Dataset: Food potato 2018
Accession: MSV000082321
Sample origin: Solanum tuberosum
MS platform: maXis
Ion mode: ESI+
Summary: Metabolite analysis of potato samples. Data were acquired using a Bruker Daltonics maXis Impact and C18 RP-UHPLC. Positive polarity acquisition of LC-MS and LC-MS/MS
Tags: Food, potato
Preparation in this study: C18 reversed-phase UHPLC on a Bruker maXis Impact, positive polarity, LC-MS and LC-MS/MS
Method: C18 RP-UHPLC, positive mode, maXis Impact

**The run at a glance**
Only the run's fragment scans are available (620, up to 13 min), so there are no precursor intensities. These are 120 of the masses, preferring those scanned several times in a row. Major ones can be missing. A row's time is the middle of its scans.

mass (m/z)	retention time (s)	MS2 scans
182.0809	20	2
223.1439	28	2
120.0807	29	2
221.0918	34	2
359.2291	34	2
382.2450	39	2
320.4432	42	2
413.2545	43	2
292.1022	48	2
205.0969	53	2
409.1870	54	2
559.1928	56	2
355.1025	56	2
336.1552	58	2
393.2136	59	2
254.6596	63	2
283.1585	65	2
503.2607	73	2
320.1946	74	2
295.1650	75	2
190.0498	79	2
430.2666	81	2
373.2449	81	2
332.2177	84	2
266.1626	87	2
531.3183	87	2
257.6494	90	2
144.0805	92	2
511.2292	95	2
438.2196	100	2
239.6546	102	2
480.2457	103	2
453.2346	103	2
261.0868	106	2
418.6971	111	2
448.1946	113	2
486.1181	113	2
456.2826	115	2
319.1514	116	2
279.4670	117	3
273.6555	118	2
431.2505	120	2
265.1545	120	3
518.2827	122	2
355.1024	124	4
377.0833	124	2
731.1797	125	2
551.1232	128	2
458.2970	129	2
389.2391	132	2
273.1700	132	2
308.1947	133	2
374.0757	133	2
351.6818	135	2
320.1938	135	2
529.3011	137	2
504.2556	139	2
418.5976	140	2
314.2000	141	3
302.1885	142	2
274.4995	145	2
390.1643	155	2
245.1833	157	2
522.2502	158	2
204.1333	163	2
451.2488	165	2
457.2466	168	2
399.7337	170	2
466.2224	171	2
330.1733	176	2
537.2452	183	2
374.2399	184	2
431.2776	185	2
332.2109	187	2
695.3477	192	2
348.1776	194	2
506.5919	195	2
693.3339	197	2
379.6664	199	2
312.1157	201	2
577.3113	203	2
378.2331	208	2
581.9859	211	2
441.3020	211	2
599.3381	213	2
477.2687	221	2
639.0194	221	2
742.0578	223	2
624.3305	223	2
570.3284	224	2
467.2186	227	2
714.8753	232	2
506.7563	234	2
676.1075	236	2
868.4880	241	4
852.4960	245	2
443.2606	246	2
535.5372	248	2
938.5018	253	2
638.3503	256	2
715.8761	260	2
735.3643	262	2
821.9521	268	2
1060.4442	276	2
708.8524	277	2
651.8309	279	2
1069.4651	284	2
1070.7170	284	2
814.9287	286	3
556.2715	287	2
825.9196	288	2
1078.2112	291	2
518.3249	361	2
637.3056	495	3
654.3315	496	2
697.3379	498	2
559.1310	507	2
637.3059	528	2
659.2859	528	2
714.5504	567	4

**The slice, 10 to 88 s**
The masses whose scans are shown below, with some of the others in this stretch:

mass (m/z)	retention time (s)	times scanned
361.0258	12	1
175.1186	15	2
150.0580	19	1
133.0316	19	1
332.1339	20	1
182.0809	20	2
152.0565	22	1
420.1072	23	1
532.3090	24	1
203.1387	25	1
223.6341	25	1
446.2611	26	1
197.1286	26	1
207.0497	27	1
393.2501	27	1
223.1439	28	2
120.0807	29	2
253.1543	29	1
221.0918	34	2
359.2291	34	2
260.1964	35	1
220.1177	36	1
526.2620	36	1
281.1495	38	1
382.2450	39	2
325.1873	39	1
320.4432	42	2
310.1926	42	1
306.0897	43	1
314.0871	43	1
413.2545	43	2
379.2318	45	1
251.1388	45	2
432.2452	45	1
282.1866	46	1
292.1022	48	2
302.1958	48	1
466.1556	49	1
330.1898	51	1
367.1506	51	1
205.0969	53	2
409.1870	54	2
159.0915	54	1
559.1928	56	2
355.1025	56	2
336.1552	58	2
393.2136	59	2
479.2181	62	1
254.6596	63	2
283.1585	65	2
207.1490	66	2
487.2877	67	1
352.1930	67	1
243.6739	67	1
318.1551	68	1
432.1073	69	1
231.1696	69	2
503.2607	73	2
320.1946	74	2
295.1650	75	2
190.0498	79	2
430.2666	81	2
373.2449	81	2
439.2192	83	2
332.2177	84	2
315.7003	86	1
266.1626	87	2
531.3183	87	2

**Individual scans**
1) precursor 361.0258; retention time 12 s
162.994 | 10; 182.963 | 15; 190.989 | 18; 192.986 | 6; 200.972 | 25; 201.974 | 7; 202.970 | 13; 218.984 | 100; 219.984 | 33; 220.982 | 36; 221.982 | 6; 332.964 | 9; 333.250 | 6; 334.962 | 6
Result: Likely inorganic or metal-containing ion. (p = 0.80)

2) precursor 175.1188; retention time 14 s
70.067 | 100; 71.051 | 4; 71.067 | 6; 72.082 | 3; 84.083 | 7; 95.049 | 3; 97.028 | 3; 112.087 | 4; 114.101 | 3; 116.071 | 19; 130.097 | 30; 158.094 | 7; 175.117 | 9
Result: [M+H]+ of C6H14N4O2, probably Arginine, NC(N)=NCCCC(N)C(=O)O. Much of the strong signal is not assigned to this ion.

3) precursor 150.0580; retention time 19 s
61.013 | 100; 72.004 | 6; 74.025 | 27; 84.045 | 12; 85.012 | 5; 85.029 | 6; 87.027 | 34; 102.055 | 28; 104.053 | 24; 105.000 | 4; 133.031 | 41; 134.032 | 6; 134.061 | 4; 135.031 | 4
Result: Ion formula C5H12NO2S+; adduct and structure open. This scan alone may not settle the call.

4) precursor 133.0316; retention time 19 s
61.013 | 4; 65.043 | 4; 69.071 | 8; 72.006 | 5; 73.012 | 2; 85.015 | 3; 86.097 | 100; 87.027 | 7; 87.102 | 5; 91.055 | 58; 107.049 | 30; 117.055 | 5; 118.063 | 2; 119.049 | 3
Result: No confident match or formula.

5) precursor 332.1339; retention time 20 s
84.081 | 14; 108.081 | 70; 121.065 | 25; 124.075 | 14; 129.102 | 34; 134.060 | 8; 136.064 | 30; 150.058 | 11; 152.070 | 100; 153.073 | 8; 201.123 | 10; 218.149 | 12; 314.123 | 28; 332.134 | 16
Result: Tentatively Pyridoxine + O-Hex, Cc1ncc(COC2OC(CO)C(O)C(O)C2O)c(CO)c1O or a related isomer (C14H21NO8, [M+H]+). (p = 0.58).
Annotated peaks: 84.081 C5H10N+ | 108.081 C7H10N+ | 121.065 C8H9O+ | 124.075 C7H10NO+ | 134.060 C8H8NO+ | 152.070 C8H10NO2+ | 314.123 C14H20NO7+ (H2O lost) | 332.134 C14H22NO8+ (precursor)
Ranked candidates for C14H21NO8 [M+H]+: Pyridoxine + O-Hex, Cc1ncc(COC2OC(CO)C(O)C(O)C2O)c(CO)c1O, p=0.15 | Cc1ncc(COCC2OC(O)C(O)C(O)C2O)c(CO)c1O, p=0.08 | Cc1ncc(COC2(CO)OC(CO)C(O)C2O)c(CO)c1O, p=0.04 | something else, p=0.73

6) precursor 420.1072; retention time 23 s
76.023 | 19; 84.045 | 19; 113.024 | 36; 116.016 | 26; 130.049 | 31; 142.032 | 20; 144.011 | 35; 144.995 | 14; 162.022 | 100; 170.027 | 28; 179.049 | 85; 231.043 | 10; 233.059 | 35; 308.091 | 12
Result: C15H22N3O9S+; most likely C15H21N3O9S as [M+H]+. No structure assigned. (p = 0.92). Likely class: Carboxylic acids and derivatives.
Annotated peaks: 84.045 C4H6NO+ | 113.024 C5H5O3+ | 116.016 C4H6NOS+ | 130.049 C5H8NO3+ | 142.032 C6H8NOS+ | 144.011 C5H6NO2S+ | 144.995 C5H5O3S+ | 162.022 C5H8NO3S+ | 170.027 C7H8NO2S+ | 231.043 C8H11N2O4S+ | 233.059 C8H13N2O4S+ | 308.091 C10H18N3O6S+

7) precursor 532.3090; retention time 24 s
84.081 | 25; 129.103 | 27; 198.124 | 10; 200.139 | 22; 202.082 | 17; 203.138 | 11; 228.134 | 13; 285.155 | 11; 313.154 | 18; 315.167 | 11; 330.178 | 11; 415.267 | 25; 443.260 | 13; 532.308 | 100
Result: C22H42N7O8+; most likely C22H41N7O8 as [M+H]+. No structure assigned. (p = 0.98).
Annotated peaks: 84.081 C5H10N+ | 198.124 C9H16N3O2+ | 200.139 C9H18N3O2+ | 203.138 C9H19N2O3+ | 228.134 C10H18N3O3+ | 313.154 C15H23NO6+• | 315.167 C13H23N4O5+ | 415.267 C18H35N6O5+ | 443.260 C19H35N6O6+ (C3H7NO2 lost) | 532.308 C22H42N7O8+ (precursor)

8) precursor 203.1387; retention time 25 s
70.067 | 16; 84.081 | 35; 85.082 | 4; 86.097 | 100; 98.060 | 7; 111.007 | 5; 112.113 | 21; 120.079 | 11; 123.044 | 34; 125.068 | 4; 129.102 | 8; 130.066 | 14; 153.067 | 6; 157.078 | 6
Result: Best ion formula, uncertain: C9H19N2O3+. (p = 0.53). Likely class: Carboxylic acids and derivatives.
Annotated peaks: 84.081 C5H10N+ | 86.097 C5H12N+ | 98.060 C5H8NO+ | 111.007 C5H3O3+

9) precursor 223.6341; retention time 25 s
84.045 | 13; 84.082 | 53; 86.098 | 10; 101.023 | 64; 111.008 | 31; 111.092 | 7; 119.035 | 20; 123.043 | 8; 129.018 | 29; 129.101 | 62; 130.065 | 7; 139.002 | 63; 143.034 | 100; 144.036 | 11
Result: Not annotated.

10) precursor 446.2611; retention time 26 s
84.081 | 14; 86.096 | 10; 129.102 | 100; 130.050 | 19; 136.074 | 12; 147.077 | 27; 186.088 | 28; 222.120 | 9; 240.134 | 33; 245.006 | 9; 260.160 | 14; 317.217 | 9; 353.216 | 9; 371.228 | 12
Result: C19H36N5O7+; most likely C19H35N5O7 as [M+H]+. No structure assigned. (p = 0.91).
Annotated peaks: 84.081 C5H10N+ | 86.096 C5H12N+ | 130.050 C5H8NO3+ | 147.077 C5H11N2O3+ | 186.088 C7H12N3O3+ | 222.120 C6H16N5O4+ | 240.134 C11H18N3O3+ | 260.160 C11H22N3O4+ | 317.217 C14H29N4O4+ | 371.228 C17H31N4O5+ (C2H5NO2 lost)

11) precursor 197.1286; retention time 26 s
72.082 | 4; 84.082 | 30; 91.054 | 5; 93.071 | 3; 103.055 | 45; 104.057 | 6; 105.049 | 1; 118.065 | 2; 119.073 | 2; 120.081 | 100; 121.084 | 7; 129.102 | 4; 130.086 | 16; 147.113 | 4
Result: Tentatively Methyl l-phenylalaninate, COC(=O)C(N)Cc1ccccc1 or a related isomer (C10H13NO2, [M+NH4]+). (p = 0.54).
Annotated peaks: 84.082 C5H10N+ | 91.054 C7H7+ | 103.055 C8H7+ | 130.086 C6H12NO2+ (C4H5N lost) | 147.113 C6H15N2O2+ (C4H2 lost)
Ranked candidates for C10H13NO2 [M+NH4]+: Methyl l-phenylalaninate, COC(=O)C(N)Cc1ccccc1, p=0.43 | N-(2-hydroxy-2-phenylethyl)acetamide, CC(=O)NCC(O)c1ccccc1, p=0.04 | something else, p=0.53

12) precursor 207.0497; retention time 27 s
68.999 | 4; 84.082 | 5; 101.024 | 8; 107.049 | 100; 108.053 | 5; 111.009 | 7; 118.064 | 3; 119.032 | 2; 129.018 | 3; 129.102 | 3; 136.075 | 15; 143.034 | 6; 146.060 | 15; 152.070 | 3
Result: C7H11O7+; most likely C7H10O7 as [M+H]+. No structure assigned.

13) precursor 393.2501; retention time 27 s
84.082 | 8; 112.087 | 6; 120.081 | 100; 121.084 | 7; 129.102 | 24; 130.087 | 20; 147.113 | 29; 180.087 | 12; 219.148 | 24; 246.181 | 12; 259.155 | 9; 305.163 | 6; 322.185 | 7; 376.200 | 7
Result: Likely phenylalanylvalyllysine, CC(C)C(NC(=O)C(N)Cc1ccccc1)C(=O)NC(CCCCN)C(=O)O or a close isomer (C20H32N4O4, [M+H]+). (p = 0.72). Likely class: Polypeptides.
Annotated peaks: 112.087 C5H10N3+ | 130.087 C6H12NO2+ | 147.113 C6H15N2O2+ | 219.148 C13H19N2O+ | 246.181 C11H24N3O3+ | 259.155 C14H19N4O+

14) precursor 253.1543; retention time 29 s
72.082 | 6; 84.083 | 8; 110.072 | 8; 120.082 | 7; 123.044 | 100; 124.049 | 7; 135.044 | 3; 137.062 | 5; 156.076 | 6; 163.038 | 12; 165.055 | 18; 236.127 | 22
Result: [M+H]+ of C13H20N2O3, probably N-(4-aminobutyl)-3-(3,4-dihydroxyphenyl)propanimidic acid, NCCCCNC(=O)CCc1ccc(O)c(O)c1. (p = 0.71).
Annotated peaks: 123.044 C7H7O2+ (*Cc1ccc(O)c(O)c1) | 165.055 C9H9O3+ (*C(=O)CCc1ccc(O)c(O)c1) | 236.127 C13H18NO3+ (NH3 lost)
Ranked candidates for C13H20N2O3 [M+H]+: N-(4-aminobutyl)-3-(3,4-dihydroxyphenyl)propanimidic acid, NCCCCNC(=O)CCc1ccc(O)c(O)c1, p=0.71 | something else, p=0.29

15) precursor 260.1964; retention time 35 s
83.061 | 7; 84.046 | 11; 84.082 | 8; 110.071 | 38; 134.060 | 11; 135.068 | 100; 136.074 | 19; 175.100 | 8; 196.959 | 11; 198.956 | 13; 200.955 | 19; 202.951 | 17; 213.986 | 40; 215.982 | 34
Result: Small ions: 84.082 C5H10N+, 83.061 C4H7N2+.

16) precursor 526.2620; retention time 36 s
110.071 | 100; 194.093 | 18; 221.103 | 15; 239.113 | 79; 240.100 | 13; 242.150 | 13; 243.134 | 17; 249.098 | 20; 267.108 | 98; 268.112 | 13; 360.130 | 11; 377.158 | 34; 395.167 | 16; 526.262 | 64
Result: C22H36N7O8+; most likely C22H35N7O8 as [M+H]+. No structure assigned. (p = 0.92). Likely class: Polypeptides.
Annotated peaks: 110.071 C5H8N3+ | 194.093 C9H12N3O2+ | 242.150 C11H20N3O3+ | 360.130 C18H20N2O6+• | 395.167 C16H23N6O6+ | 526.262 C22H36N7O8+ (precursor)
Ranked candidates for C22H35N7O8 [M+H]+: CC(C)CC(NC(=O)C(CCC(N)=O)NC(=O)C(CCC(=O)O)NC(=O)C(N)Cc1cnc[nH]1)C(=O)O (in silico), p=0.09 | CCC(C)C(NC(=O)C(CCC(N)=O)NC(=O)C(CCC(=O)O)NC(=O)C(N)Cc1cnc[nH]1)C(=O)O (in silico), p=0.05 | something else, p=0.86

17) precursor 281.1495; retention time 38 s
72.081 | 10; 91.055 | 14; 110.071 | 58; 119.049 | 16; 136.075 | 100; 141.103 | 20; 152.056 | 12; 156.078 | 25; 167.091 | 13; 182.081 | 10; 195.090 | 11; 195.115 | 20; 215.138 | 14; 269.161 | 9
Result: C14H21N2O4+; most likely C14H20N2O4 as [M+H]+. No structure assigned. (p = 0.94). Likely class: Carboxylic acids and derivatives.
Annotated peaks: 72.081 C4H10N+ | 91.055 C7H7+ | 119.049 C8H7O+ | 141.103 C7H13N2O+ | 182.081 C9H12NO3+ (C5H9NO lost) | 195.090 C10H13NO3+• | 215.138 C10H19N2O3+ (C4H2O lost)

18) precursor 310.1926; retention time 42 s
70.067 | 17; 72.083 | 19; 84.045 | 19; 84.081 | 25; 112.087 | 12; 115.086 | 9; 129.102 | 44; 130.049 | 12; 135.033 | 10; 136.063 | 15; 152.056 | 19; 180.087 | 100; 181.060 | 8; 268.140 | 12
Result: Small ions: 115.086 C5H11N2O+, 84.081 C5H10N+, 84.045 C4H6NO+. Possible markers: 84.081 (lysine or pipecolate immonium), 84.045 (glutamate or glutamine fragment).

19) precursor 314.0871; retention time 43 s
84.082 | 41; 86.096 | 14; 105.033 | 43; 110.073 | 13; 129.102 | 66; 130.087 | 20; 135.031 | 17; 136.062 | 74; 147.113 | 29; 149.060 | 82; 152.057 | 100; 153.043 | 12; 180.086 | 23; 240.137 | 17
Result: Small ions: 130.087 C6H12NO2+, 86.096 C5H12N+.

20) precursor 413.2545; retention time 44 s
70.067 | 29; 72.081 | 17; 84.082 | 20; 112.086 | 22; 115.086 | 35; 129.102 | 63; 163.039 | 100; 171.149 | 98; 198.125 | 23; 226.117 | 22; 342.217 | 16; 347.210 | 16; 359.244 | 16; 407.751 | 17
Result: Small ions: 115.086 C5H11N2O+, 112.086 C5H10N3+, 72.081 C4H10N+. Candidate ion formulas, none certain: C23H33N4O3+, score 0.09.

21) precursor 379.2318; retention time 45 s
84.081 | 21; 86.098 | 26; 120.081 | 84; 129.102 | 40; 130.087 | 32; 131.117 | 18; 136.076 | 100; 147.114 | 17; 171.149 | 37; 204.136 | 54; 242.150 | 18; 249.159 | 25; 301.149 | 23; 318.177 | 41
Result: Small ions: 84.081 C5H10N+. Possible markers: 84.081 (lysine or pipecolate immonium).

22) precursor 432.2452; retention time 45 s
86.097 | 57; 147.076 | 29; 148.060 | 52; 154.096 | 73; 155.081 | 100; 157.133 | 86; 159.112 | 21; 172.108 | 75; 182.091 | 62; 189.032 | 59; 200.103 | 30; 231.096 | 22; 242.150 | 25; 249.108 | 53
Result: C18H34N5O7+; most likely C18H33N5O7 as [M+H]+. No structure assigned. (p = 0.92).
Annotated peaks: 86.097 C5H12N+ | 147.076 C5H11N2O3+ | 148.060 C5H10NO4+ | 155.081 C7H11N2O2+ | 157.133 C8H17N2O+ | 159.112 C7H15N2O2+ | 172.108 C7H14N3O2+ | 200.103 C8H14N3O3+ | 242.150 C11H20N3O3+ | 249.108 C9H17N2O6+

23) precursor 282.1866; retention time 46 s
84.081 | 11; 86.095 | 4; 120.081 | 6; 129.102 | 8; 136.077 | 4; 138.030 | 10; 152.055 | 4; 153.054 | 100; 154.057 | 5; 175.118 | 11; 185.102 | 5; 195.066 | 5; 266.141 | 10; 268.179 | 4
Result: Small ions: 84.081 C5H10N+.

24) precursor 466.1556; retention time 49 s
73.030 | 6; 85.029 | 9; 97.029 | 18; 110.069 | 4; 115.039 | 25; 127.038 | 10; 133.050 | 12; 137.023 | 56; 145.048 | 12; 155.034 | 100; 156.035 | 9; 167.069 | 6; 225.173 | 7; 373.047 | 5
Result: C18H28NO13+; most likely C18H24O13 as [M+NH4]+. No structure assigned. (p = 0.96).
Annotated peaks: 85.029 C4H5O2+ | 97.029 C5H5O2+ | 115.039 C5H7O3+ | 127.038 C6H7O3+ | 133.050 C5H9O4+ | 137.023 C7H5O3+ | 155.034 C7H7O4+ | 167.069 C9H11O3+

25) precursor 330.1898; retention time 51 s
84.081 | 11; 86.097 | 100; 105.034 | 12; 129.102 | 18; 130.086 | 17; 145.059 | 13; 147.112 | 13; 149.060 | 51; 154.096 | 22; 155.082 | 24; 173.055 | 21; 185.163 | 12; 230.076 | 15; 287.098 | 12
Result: Small ions: 147.112 C6H15N2O2+, 86.097 C5H12N+, 84.081 C5H10N+. Possible markers: 86.097 (leucine or isoleucine immonium).

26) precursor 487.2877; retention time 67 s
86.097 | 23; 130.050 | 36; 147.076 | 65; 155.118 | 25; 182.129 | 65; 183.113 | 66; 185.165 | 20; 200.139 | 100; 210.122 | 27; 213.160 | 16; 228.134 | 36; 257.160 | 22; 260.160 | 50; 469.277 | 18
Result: C21H39N6O7+; most likely C21H38N6O7 as [M+H]+. No structure assigned. (p = 0.97). Likely class: Polypeptides.
Annotated peaks: 86.097 C5H12N+ | 130.050 C5H8NO3+ | 147.076 C5H11N2O3+ | 155.118 C8H15N2O+ | 182.129 C9H16N3O+ | 183.113 C9H15N2O2+ | 185.165 C10H21N2O+ | 200.139 C9H18N3O2+ | 213.160 C11H21N2O2+ | 228.134 C10H18N3O3+ | 257.160 C11H21N4O3+ | 260.160 C11H22N3O4+ | 469.277 C21H37N6O6+ (H2O lost)
Ranked candidates for C21H38N6O7 [M+H]+: CC(C)CC(NC(=O)C(NC(=O)C(N)CCC(N)=O)C(C)C)C(=O)NC(CCC(N)=O)C(=O)O (in silico), p=0.11 | CCC(C)C(NC(=O)C(NC(=O)C(N)CCC(N)=O)C(C)C)C(=O)NC(CCC(N)=O)C(=O)O (in silico), p=0.04 | something else, p=0.85

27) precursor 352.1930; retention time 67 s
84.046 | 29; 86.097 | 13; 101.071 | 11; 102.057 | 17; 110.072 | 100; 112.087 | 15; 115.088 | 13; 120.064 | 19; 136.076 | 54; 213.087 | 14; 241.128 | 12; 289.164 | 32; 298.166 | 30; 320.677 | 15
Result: Small ions: 120.064 C4H10NO3+, 112.087 C5H10N3+, 101.071 C4H9N2O+, 86.097 C5H12N+.

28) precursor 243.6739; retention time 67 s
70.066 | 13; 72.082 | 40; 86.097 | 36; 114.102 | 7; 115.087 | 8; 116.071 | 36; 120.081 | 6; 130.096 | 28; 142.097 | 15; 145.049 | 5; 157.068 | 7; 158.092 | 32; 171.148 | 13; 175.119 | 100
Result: Unknown.

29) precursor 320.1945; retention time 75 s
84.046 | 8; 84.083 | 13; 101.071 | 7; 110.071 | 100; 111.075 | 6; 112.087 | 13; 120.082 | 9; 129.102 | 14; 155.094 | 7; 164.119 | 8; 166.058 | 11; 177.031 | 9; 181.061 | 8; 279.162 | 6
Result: Small ions: 101.071 C4H9N2O+. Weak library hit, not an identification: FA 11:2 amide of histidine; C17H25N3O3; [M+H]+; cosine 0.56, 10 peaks.

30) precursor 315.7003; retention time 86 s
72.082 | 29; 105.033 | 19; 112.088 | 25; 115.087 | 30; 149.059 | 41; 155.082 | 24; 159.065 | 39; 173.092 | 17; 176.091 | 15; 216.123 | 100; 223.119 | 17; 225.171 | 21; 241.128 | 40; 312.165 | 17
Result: Small ions: 115.087 C5H11N2O+.

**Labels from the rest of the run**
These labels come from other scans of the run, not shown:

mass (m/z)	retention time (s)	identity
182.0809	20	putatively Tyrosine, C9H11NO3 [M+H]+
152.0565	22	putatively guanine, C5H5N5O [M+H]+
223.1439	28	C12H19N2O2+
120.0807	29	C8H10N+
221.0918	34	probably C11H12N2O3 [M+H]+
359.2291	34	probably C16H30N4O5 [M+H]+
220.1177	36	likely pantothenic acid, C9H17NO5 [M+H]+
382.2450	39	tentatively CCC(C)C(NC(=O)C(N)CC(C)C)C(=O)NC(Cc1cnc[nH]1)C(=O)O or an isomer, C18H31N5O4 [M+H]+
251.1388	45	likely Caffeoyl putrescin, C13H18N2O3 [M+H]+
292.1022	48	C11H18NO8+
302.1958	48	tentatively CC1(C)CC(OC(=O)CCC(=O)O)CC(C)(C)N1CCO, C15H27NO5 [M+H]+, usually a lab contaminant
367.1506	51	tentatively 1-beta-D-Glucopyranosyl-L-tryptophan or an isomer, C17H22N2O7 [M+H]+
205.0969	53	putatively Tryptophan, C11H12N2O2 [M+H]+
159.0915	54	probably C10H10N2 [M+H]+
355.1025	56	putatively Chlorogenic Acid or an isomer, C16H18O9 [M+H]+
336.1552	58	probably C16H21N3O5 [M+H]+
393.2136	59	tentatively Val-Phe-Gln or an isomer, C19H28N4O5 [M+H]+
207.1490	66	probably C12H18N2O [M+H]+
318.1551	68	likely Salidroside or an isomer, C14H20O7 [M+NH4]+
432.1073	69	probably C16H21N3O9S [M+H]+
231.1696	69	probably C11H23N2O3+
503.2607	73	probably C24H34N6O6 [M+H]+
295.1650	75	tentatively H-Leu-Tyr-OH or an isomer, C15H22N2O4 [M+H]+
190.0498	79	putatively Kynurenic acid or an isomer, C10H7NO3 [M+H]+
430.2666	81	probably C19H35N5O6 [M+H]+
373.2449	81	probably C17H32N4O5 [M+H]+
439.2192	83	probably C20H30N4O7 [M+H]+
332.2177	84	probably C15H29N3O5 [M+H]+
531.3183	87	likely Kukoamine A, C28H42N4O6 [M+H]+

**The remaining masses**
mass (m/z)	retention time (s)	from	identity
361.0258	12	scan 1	probably an inorganic or metal-containing ion
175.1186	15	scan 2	likely Arginine, C6H14N4O2 [M+H]+ (the spectrum may be mixed)
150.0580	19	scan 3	probably C5H12NO2S+
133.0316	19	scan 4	not assigned
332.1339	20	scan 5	tentatively Pyridoxine + O-Hex or an isomer, C14H21NO8 [M+H]+
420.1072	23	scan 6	probably C15H21N3O9S [M+H]+
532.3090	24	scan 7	probably C22H41N7O8 [M+H]+
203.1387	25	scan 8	tentatively C9H19N2O3+
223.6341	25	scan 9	not assigned
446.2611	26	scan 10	probably C19H35N5O7 [M+H]+
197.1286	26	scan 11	tentatively Methyl l-phenylalaninate or an isomer, C10H13NO2 [M+NH4]+
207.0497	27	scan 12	probably C7H10O7 [M+H]+
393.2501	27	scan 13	likely phenylalanylvalyllysine or an isomer, C20H32N4O4 [M+H]+
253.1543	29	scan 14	likely N-(4-aminobutyl)-3-(3,4-dihydroxyphenyl)propanimidic acid, C13H20N2O3 [M+H]+
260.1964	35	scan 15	not assigned
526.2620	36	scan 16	probably C22H35N7O8 [M+H]+
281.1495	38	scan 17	probably C14H20N2O4 [M+H]+
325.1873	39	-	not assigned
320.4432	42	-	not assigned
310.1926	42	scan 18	not assigned
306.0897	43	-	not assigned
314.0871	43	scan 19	not assigned
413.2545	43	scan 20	not assigned
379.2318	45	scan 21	not assigned
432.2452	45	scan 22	probably C18H33N5O7 [M+H]+
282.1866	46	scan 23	not assigned
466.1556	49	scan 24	probably C18H24O13 [M+NH4]+
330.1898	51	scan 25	not assigned
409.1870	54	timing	probably [2M+H]+ of the molecule that gives 205.0969 (putatively Tryptophan)
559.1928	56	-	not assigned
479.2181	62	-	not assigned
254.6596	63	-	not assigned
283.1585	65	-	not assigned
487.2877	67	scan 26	probably C21H38N6O7 [M+H]+
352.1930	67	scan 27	not assigned
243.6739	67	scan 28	not assigned
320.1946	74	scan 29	not assigned
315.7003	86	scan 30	not assigned
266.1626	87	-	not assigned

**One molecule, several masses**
- At 53 s, 2 masses probably come from one molecule, putatively Tryptophan (C11H12N2O2): 205.0969 [M+H]+ and 409.1870 [2M+H]+.